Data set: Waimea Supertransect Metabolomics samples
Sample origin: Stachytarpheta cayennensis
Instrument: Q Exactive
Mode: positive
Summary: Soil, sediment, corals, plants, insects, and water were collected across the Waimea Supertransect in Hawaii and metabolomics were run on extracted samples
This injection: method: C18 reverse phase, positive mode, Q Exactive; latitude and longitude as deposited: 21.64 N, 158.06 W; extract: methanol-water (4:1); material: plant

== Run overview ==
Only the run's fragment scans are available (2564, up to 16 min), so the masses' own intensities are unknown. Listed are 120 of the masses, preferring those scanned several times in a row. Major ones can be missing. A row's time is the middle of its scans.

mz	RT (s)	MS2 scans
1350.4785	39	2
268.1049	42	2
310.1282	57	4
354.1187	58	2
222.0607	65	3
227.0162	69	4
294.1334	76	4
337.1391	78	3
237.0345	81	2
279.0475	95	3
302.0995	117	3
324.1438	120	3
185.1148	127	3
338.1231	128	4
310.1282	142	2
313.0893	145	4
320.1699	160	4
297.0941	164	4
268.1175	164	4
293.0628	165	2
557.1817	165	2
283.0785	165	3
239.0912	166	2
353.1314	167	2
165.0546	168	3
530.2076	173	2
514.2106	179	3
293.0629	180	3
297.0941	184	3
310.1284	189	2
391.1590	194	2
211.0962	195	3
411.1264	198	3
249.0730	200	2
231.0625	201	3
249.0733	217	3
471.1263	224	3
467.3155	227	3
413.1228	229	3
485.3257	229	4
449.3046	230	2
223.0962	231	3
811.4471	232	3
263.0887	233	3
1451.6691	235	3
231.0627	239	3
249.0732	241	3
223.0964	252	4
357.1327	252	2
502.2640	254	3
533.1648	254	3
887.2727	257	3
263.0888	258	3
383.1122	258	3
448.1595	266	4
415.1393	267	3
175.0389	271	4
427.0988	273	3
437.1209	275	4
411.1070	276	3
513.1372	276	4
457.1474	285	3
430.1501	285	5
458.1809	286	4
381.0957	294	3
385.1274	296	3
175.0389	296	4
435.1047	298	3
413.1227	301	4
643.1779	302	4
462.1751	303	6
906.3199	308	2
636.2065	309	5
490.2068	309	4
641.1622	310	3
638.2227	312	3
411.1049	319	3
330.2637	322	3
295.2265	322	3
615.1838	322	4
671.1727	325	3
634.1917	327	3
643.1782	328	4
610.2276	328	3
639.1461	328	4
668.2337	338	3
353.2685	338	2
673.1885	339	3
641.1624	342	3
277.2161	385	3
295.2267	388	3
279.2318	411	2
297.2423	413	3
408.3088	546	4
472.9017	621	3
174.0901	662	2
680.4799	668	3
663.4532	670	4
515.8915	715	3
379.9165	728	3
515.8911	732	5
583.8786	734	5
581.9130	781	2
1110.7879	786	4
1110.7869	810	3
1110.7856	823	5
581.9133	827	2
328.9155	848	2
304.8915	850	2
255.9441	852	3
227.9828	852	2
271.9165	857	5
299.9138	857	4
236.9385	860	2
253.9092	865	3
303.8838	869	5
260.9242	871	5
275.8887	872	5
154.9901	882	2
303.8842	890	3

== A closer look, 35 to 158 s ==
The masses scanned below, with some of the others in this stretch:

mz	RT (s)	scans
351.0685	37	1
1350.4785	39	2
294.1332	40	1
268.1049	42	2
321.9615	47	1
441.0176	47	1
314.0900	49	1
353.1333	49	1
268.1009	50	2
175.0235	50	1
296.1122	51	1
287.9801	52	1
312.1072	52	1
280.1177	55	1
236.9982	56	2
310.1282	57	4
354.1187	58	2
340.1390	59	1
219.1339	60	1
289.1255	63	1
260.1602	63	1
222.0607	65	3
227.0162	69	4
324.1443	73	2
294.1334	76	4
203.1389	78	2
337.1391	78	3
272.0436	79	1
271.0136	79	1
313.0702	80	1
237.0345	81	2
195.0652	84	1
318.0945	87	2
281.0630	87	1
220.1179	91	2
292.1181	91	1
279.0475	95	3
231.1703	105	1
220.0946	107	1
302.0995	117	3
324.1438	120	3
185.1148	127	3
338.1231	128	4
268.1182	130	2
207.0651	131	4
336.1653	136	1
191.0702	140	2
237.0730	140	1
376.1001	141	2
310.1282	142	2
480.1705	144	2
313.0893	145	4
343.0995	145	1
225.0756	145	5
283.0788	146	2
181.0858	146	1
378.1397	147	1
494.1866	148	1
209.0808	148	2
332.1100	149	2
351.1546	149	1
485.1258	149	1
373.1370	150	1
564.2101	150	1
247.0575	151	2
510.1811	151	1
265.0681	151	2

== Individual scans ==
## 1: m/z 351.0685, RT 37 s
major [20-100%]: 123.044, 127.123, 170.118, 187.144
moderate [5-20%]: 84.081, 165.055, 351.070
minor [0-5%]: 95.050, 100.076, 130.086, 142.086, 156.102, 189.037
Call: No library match. No confident formula. Fragments with one fitting formula: 127.123 C7H15N2+, 123.044 C7H7O2+, 84.081 C5H10N+. Often a marker: 84.081 (lysine or pipecolate immonium); isomers are possible.

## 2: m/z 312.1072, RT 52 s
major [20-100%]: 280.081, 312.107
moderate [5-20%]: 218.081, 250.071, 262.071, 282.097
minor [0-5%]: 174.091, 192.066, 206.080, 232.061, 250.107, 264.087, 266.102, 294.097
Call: Tentative composition C14H18NO7+. (p = 0.75).
Peak formulas, by exact mass: 312.107: precursor | 294.097: C14H16NO6+ | 282.097: C13H16NO6+ | 280.081: C13H14NO6+ | 266.102: C13H16NO5+ | 264.087: C13H14NO5+ | 262.071: C13H12NO5+ | 250.107: C13H16NO4+ | 250.071: C12H12NO5+ | 232.061: C12H10NO4+ | 218.081: C12H12NO3+ | 192.066: C10H10NO3+ | 174.091: C11H12NO+

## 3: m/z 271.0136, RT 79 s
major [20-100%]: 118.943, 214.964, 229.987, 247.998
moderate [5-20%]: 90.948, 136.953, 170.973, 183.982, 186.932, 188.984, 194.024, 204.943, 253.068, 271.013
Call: Likely inorganic or metal-containing ion. (p = 0.80)

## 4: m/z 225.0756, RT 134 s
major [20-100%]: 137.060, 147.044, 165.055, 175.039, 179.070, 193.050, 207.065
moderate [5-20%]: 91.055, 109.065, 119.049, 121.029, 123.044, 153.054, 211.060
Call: C11H13O5+; most likely C11H12O5 as [M+H]+. No structure assigned. (p = 0.86).
Peak formulas, by exact mass: 211.060: C10H11O5+ | 207.065: C11H11O4+ | 193.050: C10H9O4+ | 179.070: C10H11O3+ | 175.039: C10H7O3+ | 165.055: C9H9O3+ | 153.054: C8H9O3+ | 147.044: C9H7O2+ | 137.060: C8H9O2+ | 123.044: C7H7O2+ | 121.029: C7H5O2+ | 119.049: C8H7O+ | 109.065: C7H9O+ | 91.055: C7H7+

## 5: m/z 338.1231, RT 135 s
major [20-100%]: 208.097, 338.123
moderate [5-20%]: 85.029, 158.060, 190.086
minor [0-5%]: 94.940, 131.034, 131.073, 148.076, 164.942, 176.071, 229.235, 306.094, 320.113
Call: Ion formula C16H20NO7+; adduct and structure open. (p = 1.00).
Peak formulas, by exact mass: 338.123: precursor | 208.097: C11H14NO3+ | 190.086: C11H12NO2+ | 176.071: C10H10NO2+ | 158.060: C10H8NO+ | 131.034: C5H7O4+ | 85.029: C4H5O2+

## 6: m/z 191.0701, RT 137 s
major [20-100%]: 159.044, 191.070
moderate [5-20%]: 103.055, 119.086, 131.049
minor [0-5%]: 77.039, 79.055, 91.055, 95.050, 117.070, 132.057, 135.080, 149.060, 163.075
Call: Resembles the [M+H-H2O]+ spectrum of Sinapyl alcohol (COc1cc(C=CCO)cc(OC)c1O, m/z 193.0859); the precursor differs by -H2. Ion formula C11H11O3+. The formula is firmer than the structure.
Peak formulas, by exact mass: 191.070: precursor | 163.075: C10H11O2+ | 159.044: C10H7O2+ | 149.060: C9H9O2+ | 135.080: C9H11O+ | 131.049: C9H7O+ | 119.086: C9H11+ | 117.070: C9H9+ | 103.055: C8H7+ | 95.050: C6H7O+ | 91.055: C7H7+ | 79.055: C6H7+ | 77.039: C6H5+

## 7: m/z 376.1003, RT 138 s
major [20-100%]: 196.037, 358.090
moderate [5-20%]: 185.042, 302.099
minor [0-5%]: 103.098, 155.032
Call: Tentative composition C16H19NNaO8+. (p = 0.60).
Candidates for C16H19NO8 [M+Na]+, with the chance of each: O=C(O)C(O)c1cn(C2OC(CO)C(O)C(O)C2O)c2ccccc12 (in silico) (16%) | other (84%)
Peak formulas, by exact mass: 358.090: C16H17NNaO7+ | 196.037: C10H7NNaO2+ | 185.042: C6H10NaO5+

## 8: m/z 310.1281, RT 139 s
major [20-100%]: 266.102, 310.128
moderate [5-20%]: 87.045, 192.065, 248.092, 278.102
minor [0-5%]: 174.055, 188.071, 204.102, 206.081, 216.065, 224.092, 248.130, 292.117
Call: Ion formula C15H20NO6+; adduct and structure open. (p = 0.96).
Candidates for C15H19NO6 [M+H]+, with the chance of each: methyl 2-amino-3,4-bis(1,3-dioxolan-2-yl)-6-methylbenzoate, COC(=O)c1c(C)cc(C2OCCO2)c(C2OCCO2)c1N (9%) | CCC1(O)c2cc3n(c(=O)c2COC1O)CCC31OCCO1 (3%) | other (88%)
Peak formulas, by exact mass: 310.128: precursor | 278.102: C14H16NO5+ | 266.102: C13H16NO5+ | 248.092: C13H14NO4+ | 224.092: C11H14NO4+ | 174.055: C10H8NO2+ | 87.045: C4H7O2+

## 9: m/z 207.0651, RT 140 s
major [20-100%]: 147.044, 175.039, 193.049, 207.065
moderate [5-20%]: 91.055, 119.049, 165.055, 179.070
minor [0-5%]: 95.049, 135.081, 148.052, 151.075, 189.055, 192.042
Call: Ion formula C11H11O4+; adduct and structure open. (p = 1.00).
Peak formulas, by exact mass: 207.065: precursor | 193.049: C10H9O4+ | 189.055: C11H9O3+ | 179.070: C10H11O3+ | 175.039: C10H7O3+ | 165.055: C9H9O3+ | 151.075: C9H11O2+ | 147.044: C9H7O2+ | 135.081: C9H11O+ | 119.049: C8H7O+ | 91.055: C7H7+

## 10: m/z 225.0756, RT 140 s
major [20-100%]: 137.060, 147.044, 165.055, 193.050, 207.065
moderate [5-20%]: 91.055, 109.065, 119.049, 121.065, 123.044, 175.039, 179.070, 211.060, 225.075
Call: C11H13O5+; most likely C11H12O5 as [M+H]+. No structure assigned. (p = 0.86).
Candidates for C11H12O5 [M+H]+, with the chance of each: COC1OC(=O)c2c(O)c(C)c(O)c(C)c21 (in silico) (7%) | COC(=O)C1=COC2OCC34OC3CC1C24 (6%) | COC(=O)c1c(C)cc(=O)c(O)c(O)c1C (4%) | other (83%)
Peak formulas, by exact mass: 225.075: precursor | 211.060: C10H11O5+ | 207.065: C11H11O4+ | 193.050: C10H9O4+ | 179.070: C10H11O3+ | 175.039: C10H7O3+ | 165.055: C9H9O3+ | 147.044: C9H7O2+ | 137.060: C8H9O2+ | 123.044: C7H7O2+ | 121.065: C8H9O+ | 119.049: C8H7O+ | 109.065: C7H9O+ | 91.055: C7H7+

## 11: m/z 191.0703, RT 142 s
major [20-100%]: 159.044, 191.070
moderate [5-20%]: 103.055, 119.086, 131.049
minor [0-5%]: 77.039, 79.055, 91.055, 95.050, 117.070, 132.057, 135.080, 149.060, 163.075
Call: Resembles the [M+H-H2O]+ spectrum of Sinapyl alcohol (COc1cc(C=CCO)cc(OC)c1O, m/z 193.0859); the precursor differs by -H2. That gives C11H11O3+. The formula is firmer than the structure.
Peak formulas, by exact mass: 191.070: precursor | 163.075: C10H11O2+ | 159.044: C10H7O2+ | 149.060: C9H9O2+ | 135.080: C9H11O+ | 131.049: C9H7O+ | 119.086: C9H11+ | 117.070: C9H9+ | 103.055: C8H7+ | 95.050: C6H7O+ | 91.055: C7H7+ | 79.055: C6H7+ | 77.039: C6H5+

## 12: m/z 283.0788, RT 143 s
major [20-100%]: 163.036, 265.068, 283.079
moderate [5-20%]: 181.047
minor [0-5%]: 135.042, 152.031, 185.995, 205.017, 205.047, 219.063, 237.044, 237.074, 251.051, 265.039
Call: C11H16NaO7+; most likely C11H16O7 as [M+Na]+. No structure assigned. (p = 0.98). Class: Prenol lipids.
Peak formulas, by exact mass: 283.079: precursor | 237.074: C10H14NaO5+ | 219.063: C10H12NaO4+ | 205.047: C9H10NaO4+ | 181.047: C7H10NaO4+ | 163.036: C7H8NaO3+ | 135.042: C6H8NaO2+

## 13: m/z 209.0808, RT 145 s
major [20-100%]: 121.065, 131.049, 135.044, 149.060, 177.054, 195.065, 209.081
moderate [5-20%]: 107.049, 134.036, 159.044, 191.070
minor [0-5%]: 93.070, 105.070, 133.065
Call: Ion formula C11H13O4+; adduct and structure open. (p = 1.00).
Peak formulas, by exact mass: 209.081: precursor | 195.065: C10H11O4+ | 191.070: C11H11O3+ | 177.054: C10H9O3+ | 159.044: C10H7O2+ | 149.060: C9H9O2+ | 135.044: C8H7O2+ | 133.065: C9H9O+ | 131.049: C9H7O+ | 121.065: C8H9O+ | 107.049: C7H7O+ | 93.070: C7H9+

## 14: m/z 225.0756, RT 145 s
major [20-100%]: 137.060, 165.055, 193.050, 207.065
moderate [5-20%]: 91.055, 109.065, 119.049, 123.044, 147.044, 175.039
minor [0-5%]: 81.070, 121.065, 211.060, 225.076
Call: Ion formula C11H13O5+; adduct and structure open. (p = 1.00).
Peak formulas, by exact mass: 225.076: precursor | 211.060: C10H11O5+ | 207.065: C11H11O4+ | 193.050: C10H9O4+ | 175.039: C10H7O3+ | 165.055: C9H9O3+ | 147.044: C9H7O2+ | 137.060: C8H9O2+ | 123.044: C7H7O2+ | 121.065: C8H9O+ | 119.049: C8H7O+ | 109.065: C7H9O+ | 91.055: C7H7+ | 81.070: C6H9+

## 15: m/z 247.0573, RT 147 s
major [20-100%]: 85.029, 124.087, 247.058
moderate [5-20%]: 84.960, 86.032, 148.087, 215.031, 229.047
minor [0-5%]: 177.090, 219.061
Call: Tentative composition C11H12NaO5+. Another ion of the same compound would help confirm this.

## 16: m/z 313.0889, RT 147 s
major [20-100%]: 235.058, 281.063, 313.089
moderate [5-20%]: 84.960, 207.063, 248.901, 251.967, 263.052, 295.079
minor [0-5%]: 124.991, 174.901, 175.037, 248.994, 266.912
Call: Tentative composition C12H18NaO8+. Another ion of the same compound would help confirm this. (p = 0.62).
Peak formulas, by exact mass: 313.089: precursor | 295.079: C12H16NaO7+ | 281.063: C11H14NaO7+ | 235.058: C10H12NaO5+ | 207.063: C9H12NaO4+

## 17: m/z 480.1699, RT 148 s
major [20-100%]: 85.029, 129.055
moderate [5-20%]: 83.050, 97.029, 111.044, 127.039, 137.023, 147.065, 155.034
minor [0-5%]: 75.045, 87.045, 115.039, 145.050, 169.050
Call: C19H30NO13+; most likely C19H26O13 as [M+NH4]+. No structure assigned. (p = 1.00).
Peak formulas, by exact mass: 169.050: C8H9O4+ | 155.034: C7H7O4+ | 147.065: C6H11O4+ | 137.023: C7H5O3+ | 129.055: C6H9O3+ | 127.039: C6H7O3+ | 111.044: C6H7O2+ | 97.029: C5H5O2+ | 85.029: C4H5O2+ | 83.050: C5H7O+ | 75.045: C3H7O2+

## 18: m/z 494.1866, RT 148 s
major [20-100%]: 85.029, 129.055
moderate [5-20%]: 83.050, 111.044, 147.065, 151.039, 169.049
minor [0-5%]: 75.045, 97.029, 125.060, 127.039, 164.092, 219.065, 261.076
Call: [M+NH4]+ of C20H28O13; a weak lead is COc1cc(C(=O)O)ccc1OC1OC(CO)C(O)C(O)C1OC1OC(C)C(O)C(O)C1O or something close to it. (p = 0.53).
Peak formulas, by exact mass: 169.049: C8H9O4+ | 151.039: C8H7O3+ | 147.065: C6H11O4+ | 129.055: C6H9O3+ | 127.039: C6H7O3+ | 111.044: C6H7O2+ | 97.029: C5H5O2+ | 85.029: C4H5O2+ | 83.050: C5H7O+

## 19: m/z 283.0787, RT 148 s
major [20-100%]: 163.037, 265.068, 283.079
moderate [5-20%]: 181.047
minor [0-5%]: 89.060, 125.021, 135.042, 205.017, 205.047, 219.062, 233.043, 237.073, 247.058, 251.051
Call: C11H16NaO7+; most likely C11H16O7 as [M+Na]+. No structure assigned. (p = 1.00). Class: Prenol lipids.
Peak formulas, by exact mass: 283.079: precursor | 265.068: C11H14NaO6+ | 237.073: C10H14NaO5+ | 219.062: C10H12NaO4+ | 181.047: C7H10NaO4+ | 163.037: C7H8NaO3+

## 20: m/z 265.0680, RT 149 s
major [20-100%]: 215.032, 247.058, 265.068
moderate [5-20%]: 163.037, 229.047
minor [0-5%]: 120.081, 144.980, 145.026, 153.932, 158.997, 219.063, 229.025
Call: Tentative composition C11H14NaO6+. (p = 0.68).
Candidates for C11H14O6 [M+Na]+, with the chance of each: COC(=O)C1=COC(O)C2C(CO)=CCC12O (in silico) (11%) | COC(=O)C1=COC(O)=C2C(C)(O)CCC12O (6%) | COC(=O)C1=COC(O)C2C(C)=CC(O)C12O (6%) | COC(=O)C1=COC(O)C2C1C=CC2(O)CO (5%) | other (72%)
Peak formulas, by exact mass: 265.068: precursor | 247.058: C11H12NaO5+ | 163.037: C7H8NaO3+

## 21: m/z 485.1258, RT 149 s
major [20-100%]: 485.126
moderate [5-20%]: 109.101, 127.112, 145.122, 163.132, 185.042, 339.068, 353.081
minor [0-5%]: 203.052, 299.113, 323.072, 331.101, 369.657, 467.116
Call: Tentative composition C19H26NaO13+. A better scan would help confirm this. (p = 0.79).
Peak formulas, by exact mass: 485.126: precursor | 467.116: C19H24NaO12+ | 331.101: C12H20NaO9+ | 299.113: C14H19O7+ | 203.052: C6H12NaO6+ | 185.042: C6H10NaO5+ | 163.132: C8H19O3+ | 145.122: C8H17O2+ | 127.112: C8H15O+ | 109.101: C8H13+

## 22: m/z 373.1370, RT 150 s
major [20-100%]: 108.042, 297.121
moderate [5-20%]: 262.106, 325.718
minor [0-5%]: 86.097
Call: C17H22N2NaO6+; most likely C17H22N2O6 as [M+Na]+. No structure assigned. Another ion of the same compound would help confirm this. (p = 0.87).
Peak formulas, by exact mass: 297.121: C15H18N2NaO3+ | 262.106: C12H17NNaO4+ | 108.042: C4H7NNaO+ | 86.097: C5H12N+

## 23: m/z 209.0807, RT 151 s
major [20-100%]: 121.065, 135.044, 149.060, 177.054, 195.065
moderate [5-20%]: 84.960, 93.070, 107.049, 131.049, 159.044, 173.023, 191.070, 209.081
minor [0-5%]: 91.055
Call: Ion formula C11H13O4+; adduct and structure open. (p = 1.00).
Peak formulas, by exact mass: 209.081: precursor | 195.065: C10H11O4+ | 191.070: C11H11O3+ | 177.054: C10H9O3+ | 159.044: C10H7O2+ | 149.060: C9H9O2+ | 135.044: C8H7O2+ | 131.049: C9H7O+ | 121.065: C8H9O+ | 107.049: C7H7O+ | 93.070: C7H9+ | 91.055: C7H7+

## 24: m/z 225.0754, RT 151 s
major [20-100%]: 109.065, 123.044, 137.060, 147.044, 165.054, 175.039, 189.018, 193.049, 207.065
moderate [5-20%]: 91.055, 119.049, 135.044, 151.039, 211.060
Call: Ion formula C11H13O5+; adduct and structure open. (p = 1.00).
Peak formulas, by exact mass: 211.060: C10H11O5+ | 207.065: C11H11O4+ | 193.049: C10H9O4+ | 175.039: C10H7O3+ | 165.054: C9H9O3+ | 151.039: C8H7O3+ | 147.044: C9H7O2+ | 137.060: C8H9O2+ | 135.044: C8H7O2+ | 123.044: C7H7O2+ | 119.049: C8H7O+ | 109.065: C7H9O+ | 91.055: C7H7+

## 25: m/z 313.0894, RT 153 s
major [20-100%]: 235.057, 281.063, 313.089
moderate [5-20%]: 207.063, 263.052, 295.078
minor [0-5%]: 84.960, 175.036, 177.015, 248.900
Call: Tentative composition C12H18NaO8+. Another ion of the same compound would help confirm this. (p = 0.70).
Peak formulas, by exact mass: 313.089: precursor | 295.078: C12H16NaO7+ | 281.063: C11H14NaO7+ | 235.057: C10H12NaO5+ | 207.063: C9H12NaO4+ | 175.036: C8H8NaO3+

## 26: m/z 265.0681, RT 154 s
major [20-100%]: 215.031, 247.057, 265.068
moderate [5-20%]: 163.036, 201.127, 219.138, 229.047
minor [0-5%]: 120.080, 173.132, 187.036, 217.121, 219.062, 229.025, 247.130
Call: Tentative composition C11H14NaO6+. (p = 0.68).
Candidates for C11H14O6 [M+Na]+, with the chance of each: COC(=O)C1=COC(O)C2C(CO)=CCC12O (in silico) (11%) | COC(=O)C1=COC(O)=C2C(C)(O)CCC12O (6%) | COC(=O)C1=COC(O)C2C(C)=CC(O)C12O (6%) | COC(=O)C1=COC(O)C2C1C=CC2(O)CO (5%) | other (72%)
Peak formulas, by exact mass: 265.068: precursor | 247.057: C11H12NaO5+ | 163.036: C7H8NaO3+

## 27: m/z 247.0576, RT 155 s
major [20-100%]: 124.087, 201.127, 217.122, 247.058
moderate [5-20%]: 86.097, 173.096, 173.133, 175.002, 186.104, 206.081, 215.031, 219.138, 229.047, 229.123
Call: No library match. No confident formula. Precursor loses H2O to 229.047, CH4O to 215.031. Fragments with one fitting formula: 124.087 C6H10N3+.

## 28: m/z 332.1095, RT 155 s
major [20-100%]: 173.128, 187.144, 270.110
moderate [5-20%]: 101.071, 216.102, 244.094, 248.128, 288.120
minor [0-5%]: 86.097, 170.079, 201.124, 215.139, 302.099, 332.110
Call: Tentative composition C15H19NNaO6+. Another ion of the same compound would help confirm this. (p = 0.67).
Peak formulas, by exact mass: 332.110: precursor | 288.120: C14H19NNaO4+ | 270.110: C14H17NNaO3+ | 244.094: C12H15NNaO3+ | 216.102: C13H14NO2+ | 170.079: C6H13NNaO3+ | 86.097: C5H12N+

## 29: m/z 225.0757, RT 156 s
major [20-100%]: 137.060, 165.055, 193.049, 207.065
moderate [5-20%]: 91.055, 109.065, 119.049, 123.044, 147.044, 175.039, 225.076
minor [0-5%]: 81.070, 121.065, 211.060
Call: Ion formula C11H13O5+; adduct and structure open. (p = 1.00).
Peak formulas, by exact mass: 225.076: precursor | 207.065: C11H11O4+ | 193.049: C10H9O4+ | 175.039: C10H7O3+ | 165.055: C9H9O3+ | 147.044: C9H7O2+ | 137.060: C8H9O2+ | 123.044: C7H7O2+ | 121.065: C8H9O+ | 119.049: C8H7O+ | 109.065: C7H9O+ | 91.055: C7H7+ | 81.070: C6H9+

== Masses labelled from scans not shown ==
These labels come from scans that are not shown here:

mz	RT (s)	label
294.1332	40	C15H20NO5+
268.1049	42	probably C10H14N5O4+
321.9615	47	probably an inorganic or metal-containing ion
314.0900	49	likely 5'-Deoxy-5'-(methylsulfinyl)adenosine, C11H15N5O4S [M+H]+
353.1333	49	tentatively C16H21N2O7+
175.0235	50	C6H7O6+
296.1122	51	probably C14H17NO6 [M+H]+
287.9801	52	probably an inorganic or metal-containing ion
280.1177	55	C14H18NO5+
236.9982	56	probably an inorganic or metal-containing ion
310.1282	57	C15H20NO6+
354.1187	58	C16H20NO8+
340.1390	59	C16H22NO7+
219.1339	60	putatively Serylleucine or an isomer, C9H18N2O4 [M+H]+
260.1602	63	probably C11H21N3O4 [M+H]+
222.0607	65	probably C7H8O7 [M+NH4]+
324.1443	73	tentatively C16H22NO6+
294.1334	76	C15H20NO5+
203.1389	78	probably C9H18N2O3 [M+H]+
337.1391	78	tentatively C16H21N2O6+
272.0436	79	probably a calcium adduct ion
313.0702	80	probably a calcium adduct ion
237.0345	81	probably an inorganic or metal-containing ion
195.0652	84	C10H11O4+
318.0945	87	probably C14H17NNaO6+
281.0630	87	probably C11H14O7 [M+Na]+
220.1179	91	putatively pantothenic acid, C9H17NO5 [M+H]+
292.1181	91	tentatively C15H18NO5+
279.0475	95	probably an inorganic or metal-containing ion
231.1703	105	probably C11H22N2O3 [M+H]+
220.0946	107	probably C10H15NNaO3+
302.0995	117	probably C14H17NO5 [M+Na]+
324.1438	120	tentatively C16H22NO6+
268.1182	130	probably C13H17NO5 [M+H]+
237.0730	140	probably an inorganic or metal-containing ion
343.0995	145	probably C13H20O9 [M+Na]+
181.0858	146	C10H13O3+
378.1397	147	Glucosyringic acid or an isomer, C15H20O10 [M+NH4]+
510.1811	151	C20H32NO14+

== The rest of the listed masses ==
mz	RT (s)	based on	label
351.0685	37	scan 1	unknown
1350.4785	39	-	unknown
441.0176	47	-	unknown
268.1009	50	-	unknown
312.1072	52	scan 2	tentatively C14H18NO7+
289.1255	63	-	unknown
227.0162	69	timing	probably [M+Na]+ of the molecule that gives 222.0607 (C7H8O7)
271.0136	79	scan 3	probably an inorganic or metal-containing ion
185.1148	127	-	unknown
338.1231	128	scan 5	C16H20NO7+
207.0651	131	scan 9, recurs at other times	C11H11O4+ (perhaps background, or a peak's tail)
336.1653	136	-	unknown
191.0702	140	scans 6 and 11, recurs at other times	C11H11O3+ (perhaps background, or a peak's tail)
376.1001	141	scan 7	tentatively C16H19NNaO8+
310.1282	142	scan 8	C15H20NO6+
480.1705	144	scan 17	probably C19H26O13 [M+NH4]+
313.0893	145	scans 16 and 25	tentatively C12H18NaO8+
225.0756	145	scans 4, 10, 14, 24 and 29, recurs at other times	probably C11H12O5 [M+H]+ (perhaps background, or a peak's tail)
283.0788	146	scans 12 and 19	probably C11H16O7 [M+Na]+
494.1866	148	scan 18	tentatively COc1cc(C(=O)O)ccc1OC1OC(CO)C(O)C(O)C1OC1OC(C)C(O)C(O)C1O or an isomer, C20H28O13 [M+NH4]+
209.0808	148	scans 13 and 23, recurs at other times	C11H13O4+ (perhaps background, or a peak's tail)
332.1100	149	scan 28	tentatively C15H19NNaO6+
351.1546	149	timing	probably [M+H]+ of the molecule that gives 373.1370 (C17H22N2O6)
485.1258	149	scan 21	tentatively C19H26NaO13+
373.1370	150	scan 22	probably C17H22N2O6 [M+Na]+
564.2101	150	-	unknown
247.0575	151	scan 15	tentatively C11H12NaO5+
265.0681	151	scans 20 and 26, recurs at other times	tentatively C11H14NaO6+ (perhaps background, or a peak's tail)

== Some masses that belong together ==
- At 65 s, 2 masses probably come from one molecule, C7H8O7: 222.0607 [M+NH4]+ and 227.0162 [M+Na]+.
- At 150 s, 2 masses probably come from one molecule, C17H22N2O6: 373.1370 [M+Na]+ and 351.1546 [M+H]+.